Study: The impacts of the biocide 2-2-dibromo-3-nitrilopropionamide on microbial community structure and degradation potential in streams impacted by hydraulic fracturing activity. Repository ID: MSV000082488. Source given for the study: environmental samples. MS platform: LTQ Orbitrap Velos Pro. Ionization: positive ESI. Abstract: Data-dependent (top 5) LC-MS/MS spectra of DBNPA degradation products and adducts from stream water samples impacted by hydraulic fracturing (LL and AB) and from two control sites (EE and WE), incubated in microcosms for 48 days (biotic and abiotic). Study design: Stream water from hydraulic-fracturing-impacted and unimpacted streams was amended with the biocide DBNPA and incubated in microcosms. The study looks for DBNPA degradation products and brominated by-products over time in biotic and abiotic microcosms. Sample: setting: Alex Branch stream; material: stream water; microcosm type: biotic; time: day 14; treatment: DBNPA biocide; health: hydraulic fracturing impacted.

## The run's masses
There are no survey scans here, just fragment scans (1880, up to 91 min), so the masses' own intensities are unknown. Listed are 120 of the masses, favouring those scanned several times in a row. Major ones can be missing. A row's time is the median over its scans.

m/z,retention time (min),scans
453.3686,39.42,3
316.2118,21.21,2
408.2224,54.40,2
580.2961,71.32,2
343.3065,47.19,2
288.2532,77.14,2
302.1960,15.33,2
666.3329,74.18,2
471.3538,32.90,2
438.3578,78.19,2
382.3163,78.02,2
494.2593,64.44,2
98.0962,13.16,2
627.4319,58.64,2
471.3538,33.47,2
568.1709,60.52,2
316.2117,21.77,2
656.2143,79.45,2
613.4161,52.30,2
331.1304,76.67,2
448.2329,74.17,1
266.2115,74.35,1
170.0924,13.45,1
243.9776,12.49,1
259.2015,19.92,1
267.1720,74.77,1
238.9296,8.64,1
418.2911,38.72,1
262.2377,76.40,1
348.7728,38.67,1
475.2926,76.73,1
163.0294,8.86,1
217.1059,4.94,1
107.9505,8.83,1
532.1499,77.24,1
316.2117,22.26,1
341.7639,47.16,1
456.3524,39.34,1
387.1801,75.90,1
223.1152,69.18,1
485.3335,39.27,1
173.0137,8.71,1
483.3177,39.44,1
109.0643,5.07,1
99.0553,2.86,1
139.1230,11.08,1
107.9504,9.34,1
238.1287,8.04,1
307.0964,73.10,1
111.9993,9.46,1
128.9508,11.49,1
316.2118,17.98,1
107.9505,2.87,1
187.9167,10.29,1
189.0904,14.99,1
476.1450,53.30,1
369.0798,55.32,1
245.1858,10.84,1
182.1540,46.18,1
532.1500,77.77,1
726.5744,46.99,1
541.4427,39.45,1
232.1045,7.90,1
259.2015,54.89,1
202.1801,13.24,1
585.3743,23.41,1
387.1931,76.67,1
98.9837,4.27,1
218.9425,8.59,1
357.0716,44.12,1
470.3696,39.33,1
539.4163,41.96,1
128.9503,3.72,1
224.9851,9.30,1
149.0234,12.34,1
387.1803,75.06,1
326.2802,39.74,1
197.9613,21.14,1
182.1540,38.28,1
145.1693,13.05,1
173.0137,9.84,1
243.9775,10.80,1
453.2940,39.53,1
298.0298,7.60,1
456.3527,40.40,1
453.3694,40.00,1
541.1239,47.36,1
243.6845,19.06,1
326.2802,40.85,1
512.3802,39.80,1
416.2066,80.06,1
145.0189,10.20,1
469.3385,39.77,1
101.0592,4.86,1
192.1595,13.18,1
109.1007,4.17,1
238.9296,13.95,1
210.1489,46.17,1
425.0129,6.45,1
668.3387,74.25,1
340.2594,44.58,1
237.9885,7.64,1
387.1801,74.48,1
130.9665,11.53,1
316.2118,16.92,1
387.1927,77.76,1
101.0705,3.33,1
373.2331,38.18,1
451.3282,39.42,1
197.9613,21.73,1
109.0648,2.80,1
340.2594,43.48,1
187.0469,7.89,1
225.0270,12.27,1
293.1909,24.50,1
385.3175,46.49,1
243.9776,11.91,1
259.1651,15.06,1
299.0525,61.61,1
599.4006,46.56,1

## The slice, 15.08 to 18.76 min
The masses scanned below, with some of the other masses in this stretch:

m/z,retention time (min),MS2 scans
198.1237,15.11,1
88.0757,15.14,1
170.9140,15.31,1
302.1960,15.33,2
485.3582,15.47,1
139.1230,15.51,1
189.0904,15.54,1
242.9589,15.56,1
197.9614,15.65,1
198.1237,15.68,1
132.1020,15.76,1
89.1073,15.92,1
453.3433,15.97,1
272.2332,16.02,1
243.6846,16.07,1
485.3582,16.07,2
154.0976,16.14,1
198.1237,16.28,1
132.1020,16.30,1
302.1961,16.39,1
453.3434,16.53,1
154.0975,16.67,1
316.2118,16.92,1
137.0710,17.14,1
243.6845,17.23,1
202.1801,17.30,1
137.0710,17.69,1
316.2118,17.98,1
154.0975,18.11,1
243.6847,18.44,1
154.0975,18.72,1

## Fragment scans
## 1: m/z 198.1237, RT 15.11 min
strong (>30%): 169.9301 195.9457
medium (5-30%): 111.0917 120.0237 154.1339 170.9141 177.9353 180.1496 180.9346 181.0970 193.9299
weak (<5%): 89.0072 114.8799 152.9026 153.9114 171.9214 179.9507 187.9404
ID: Best ion formula, uncertain: C9H16N3O2+. Some main peaks are unassigned, so the spectrum may be mixed.

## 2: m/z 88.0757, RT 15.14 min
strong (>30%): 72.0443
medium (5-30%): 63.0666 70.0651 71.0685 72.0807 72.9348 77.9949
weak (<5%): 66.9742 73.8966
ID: C4H10NO+; most likely C4H9NO as [M+H]+. No structure assigned. Estimated probability 0.99.
Peaks:
- 70.0651 = C4H8N+ (H2O lost)
- 72.0443 = C3H6NO+ (CH4 lost)
Ranked candidates for C4H9NO [M+H]+:
- 0.17 Isobutyramide, CC(C)C(N)=O
- 0.09 Dimethylacetamide, CC(=O)N(C)C
- 0.03 2-Methyl-2-nitrosopropane, CC(C)(C)N=O
- 0.71 none of these

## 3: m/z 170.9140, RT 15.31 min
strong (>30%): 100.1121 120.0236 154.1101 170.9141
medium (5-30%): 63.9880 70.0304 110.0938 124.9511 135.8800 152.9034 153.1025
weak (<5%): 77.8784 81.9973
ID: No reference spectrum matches. Formula: undetermined. Losses from the precursor: H2O to 152.9034.

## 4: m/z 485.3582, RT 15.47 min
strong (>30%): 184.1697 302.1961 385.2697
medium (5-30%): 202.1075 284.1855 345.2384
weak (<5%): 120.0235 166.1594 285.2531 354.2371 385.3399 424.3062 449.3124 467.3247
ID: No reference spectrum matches. Formula candidates: C26H49N2O6+, score 0.43.

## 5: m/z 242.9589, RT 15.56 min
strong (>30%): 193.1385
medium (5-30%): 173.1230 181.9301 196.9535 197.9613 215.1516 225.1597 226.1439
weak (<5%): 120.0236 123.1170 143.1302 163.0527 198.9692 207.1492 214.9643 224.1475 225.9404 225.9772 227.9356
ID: Probably not a sample metabolite as such: iron adduct ion, FeC7H7O6+. Estimated probability 0.52.

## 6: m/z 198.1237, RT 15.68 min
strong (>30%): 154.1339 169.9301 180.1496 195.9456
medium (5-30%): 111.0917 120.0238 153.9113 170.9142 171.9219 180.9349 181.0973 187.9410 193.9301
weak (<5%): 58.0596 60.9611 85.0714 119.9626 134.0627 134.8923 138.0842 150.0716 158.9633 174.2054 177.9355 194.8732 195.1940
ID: Best ion formula, uncertain: C9H16N3O2+. Some main peaks are unassigned, so the spectrum may be mixed.

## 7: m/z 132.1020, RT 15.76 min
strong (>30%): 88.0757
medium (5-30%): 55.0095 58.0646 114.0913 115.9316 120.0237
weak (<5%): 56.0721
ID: C6H14NO2+; most likely C6H13NO2 as [M+H]+. No structure assigned. Estimated probability 0.87.
Peaks:
- 58.0646 = C3H8N+ (C3H6O2 lost)
- 88.0757 = C4H10NO+ (C2H4O lost)
- 114.0913 = C6H12NO+ (H2O lost)
Ranked candidates for C6H13NO2 [M+H]+:
- 0.41 4-(2-Hydroxyethyl)morpholine, OCCN1CCOCC1
- 0.59 none of these

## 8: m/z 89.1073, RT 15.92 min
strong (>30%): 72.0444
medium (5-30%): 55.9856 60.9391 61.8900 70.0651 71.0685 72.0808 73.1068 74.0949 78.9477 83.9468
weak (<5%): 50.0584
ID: Best ion formula, uncertain: C4H13N2+. Some main peaks are unassigned, so the spectrum may be mixed.

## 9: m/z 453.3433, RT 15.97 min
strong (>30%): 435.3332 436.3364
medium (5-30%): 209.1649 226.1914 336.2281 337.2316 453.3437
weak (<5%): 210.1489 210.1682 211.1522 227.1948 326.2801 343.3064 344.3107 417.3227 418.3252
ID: Composition C24H45N4O4+; not identified further. Some main peaks are unassigned, so the spectrum may be mixed.

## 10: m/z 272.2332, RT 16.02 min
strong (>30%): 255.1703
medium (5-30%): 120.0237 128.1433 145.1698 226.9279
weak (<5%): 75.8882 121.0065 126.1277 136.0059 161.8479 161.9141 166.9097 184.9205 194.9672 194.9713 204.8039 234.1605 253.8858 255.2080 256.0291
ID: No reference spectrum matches. Formula: undetermined. Low-mass fragments fit 145.1698 C8H21N2+, 128.1433 C8H18N+.

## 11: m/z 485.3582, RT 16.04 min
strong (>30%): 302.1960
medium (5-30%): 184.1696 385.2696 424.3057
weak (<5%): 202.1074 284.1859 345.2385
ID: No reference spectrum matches. Formula candidates: C26H49N2O6+, score 0.43.

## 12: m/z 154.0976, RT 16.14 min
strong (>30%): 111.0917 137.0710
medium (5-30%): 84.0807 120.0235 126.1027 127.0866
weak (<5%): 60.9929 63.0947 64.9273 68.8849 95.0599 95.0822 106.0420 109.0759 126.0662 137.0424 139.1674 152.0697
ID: Composition C7H12N3O+; not identified further. Estimated probability 1.00.
Peaks:
- 84.0807 = C5H10N+ (C2H2N2O lost)
- 111.0917 = C6H11N2+ (HNCO lost)
- 126.1027 = C6H12N3+ (CO lost)
- 127.0866 = C6H11N2O+ (HCN lost)
- 137.0710 = C7H9N2O+ (NH3 lost)

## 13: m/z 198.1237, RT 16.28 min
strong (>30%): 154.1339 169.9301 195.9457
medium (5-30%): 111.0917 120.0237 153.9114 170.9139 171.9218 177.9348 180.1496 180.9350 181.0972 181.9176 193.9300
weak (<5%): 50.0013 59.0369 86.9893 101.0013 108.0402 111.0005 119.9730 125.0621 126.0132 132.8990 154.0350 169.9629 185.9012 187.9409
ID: Best ion formula, uncertain: C9H16N3O2+. Some main peaks are unassigned, so the spectrum may be mixed.

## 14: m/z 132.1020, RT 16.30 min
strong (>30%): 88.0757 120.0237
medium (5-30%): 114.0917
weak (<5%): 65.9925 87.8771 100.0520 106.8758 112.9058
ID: C6H14NO2+; most likely C6H13NO2 as [M+H]+. No structure assigned. Estimated probability 0.87.
Peaks:
- 88.0757 = C4H10NO+ (C2H4O lost)
- 114.0917 = C6H12NO+ (H2O lost)
Ranked candidates for C6H13NO2 [M+H]+:
- 0.41 4-(2-Hydroxyethyl)morpholine, OCCN1CCOCC1
- 0.59 none of these

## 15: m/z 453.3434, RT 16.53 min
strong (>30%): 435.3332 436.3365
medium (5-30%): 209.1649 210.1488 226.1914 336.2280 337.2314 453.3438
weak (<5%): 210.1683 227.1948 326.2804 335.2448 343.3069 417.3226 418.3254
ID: Composition C24H45N4O4+; not identified further. Estimated probability 1.00. Likely class: Lactams.
Peaks:
- 209.1649 = C12H21N2O+
- 210.1488 = C12H20NO2+
- 226.1914 = C12H24N3O+
- 336.2280 = C18H30N3O3+
- 435.3332 = C24H43N4O3+ (H2O lost)
- 453.3438 = C24H45N4O4+ precursor

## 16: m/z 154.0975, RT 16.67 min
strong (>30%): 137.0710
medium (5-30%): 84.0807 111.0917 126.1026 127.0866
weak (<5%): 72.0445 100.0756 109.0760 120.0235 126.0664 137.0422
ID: Composition C7H12N3O+; not identified further. Estimated probability 1.00.
Peaks:
- 84.0807 = C5H10N+ (C2H2N2O lost)
- 111.0917 = C6H11N2+ (HNCO lost)
- 126.1026 = C6H12N3+ (CO lost)
- 127.0866 = C6H11N2O+ (HCN lost)
- 137.0710 = C7H9N2O+ (NH3 lost)

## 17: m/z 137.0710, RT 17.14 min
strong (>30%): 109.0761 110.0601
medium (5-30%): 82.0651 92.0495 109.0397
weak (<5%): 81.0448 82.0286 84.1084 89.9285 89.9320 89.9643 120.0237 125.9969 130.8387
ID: Composition C7H9N2O+; not identified further. Estimated probability 1.00.
Peaks:
- 82.0651 = C5H8N+ (C2HNO lost)
- 92.0495 = C6H6N+ (CH3NO lost)
- 109.0397 = C5H5N2O+ (C2H4 lost)
- 109.0761 = C6H9N2+ (CO lost)
- 110.0601 = C6H8NO+ (HCN lost)

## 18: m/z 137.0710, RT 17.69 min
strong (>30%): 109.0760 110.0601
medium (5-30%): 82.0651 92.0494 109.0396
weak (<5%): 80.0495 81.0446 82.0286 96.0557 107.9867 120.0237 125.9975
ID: Composition C7H9N2O+; not identified further. Estimated probability 1.00.
Peaks:
- 82.0651 = C5H8N+ (C2HNO lost)
- 92.0494 = C6H6N+ (CH3NO lost)
- 109.0396 = C5H5N2O+ (C2H4 lost)
- 109.0760 = C6H9N2+ (CO lost)
- 110.0601 = C6H8NO+ (HCN lost)

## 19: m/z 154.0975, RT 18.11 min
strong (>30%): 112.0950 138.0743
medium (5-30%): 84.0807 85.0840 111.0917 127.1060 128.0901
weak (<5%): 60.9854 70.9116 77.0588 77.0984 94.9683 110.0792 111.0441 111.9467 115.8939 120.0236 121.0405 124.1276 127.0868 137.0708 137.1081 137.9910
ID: Best ion formula, uncertain: C7H12N3O+. Some main peaks are unassigned, so the spectrum may be mixed.

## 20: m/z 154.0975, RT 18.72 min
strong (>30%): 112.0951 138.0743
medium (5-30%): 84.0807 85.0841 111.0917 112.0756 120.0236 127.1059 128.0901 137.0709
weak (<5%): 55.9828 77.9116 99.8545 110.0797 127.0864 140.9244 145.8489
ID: Best ion formula, uncertain: C7H12N3O+. Some main peaks are unassigned, so the spectrum may be mixed.

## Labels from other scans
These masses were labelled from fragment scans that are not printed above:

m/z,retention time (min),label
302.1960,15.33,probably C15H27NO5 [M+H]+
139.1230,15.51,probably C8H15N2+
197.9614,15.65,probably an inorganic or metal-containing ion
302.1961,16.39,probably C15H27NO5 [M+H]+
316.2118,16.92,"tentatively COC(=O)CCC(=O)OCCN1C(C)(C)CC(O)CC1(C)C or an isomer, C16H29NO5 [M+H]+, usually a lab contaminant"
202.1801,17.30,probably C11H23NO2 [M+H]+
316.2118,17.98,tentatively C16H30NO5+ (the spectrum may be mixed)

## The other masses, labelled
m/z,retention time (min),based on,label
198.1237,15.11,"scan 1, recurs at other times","tentatively C9H16N3O2+ (the spectrum may be mixed) (perhaps background, or a peak's tail)"
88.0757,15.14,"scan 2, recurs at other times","probably C4H9NO [M+H]+ (perhaps background, or a peak's tail)"
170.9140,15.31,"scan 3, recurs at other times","unknown (perhaps background, or a peak's tail)"
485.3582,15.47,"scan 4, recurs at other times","unknown (perhaps background, or a peak's tail)"
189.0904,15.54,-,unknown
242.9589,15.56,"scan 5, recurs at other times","probably an iron adduct ion (perhaps background, or a peak's tail)"
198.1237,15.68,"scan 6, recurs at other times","tentatively C9H16N3O2+ (the spectrum may be mixed) (perhaps background, or a peak's tail)"
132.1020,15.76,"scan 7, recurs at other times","probably C6H13NO2 [M+H]+ (perhaps background, or a peak's tail)"
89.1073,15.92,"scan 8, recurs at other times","tentatively C4H13N2+ (the spectrum may be mixed) (perhaps background, or a peak's tail)"
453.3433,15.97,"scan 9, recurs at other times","probably C24H45N4O4+ (the spectrum may be mixed) (perhaps background, or a peak's tail)"
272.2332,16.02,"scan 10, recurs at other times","unknown (perhaps background, or a peak's tail)"
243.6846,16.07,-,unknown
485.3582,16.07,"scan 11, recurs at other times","unknown (perhaps background, or a peak's tail)"
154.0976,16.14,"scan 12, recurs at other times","C7H12N3O+ (perhaps background, or a peak's tail)"
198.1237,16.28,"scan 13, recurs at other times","tentatively C9H16N3O2+ (the spectrum may be mixed) (perhaps background, or a peak's tail)"
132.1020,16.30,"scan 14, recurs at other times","probably C6H13NO2 [M+H]+ (perhaps background, or a peak's tail)"
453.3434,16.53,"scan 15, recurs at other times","C24H45N4O4+ (perhaps background, or a peak's tail)"
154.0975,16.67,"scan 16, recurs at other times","C7H12N3O+ (perhaps background, or a peak's tail)"
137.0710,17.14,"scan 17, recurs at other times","C7H9N2O+ (perhaps background, or a peak's tail)"
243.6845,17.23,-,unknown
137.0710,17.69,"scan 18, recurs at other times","C7H9N2O+ (perhaps background, or a peak's tail)"
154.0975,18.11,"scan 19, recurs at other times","tentatively C7H12N3O+ (the spectrum may be mixed) (perhaps background, or a peak's tail)"
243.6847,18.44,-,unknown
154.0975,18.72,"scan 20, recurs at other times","tentatively C7H12N3O+ (the spectrum may be mixed) (perhaps background, or a peak's tail)"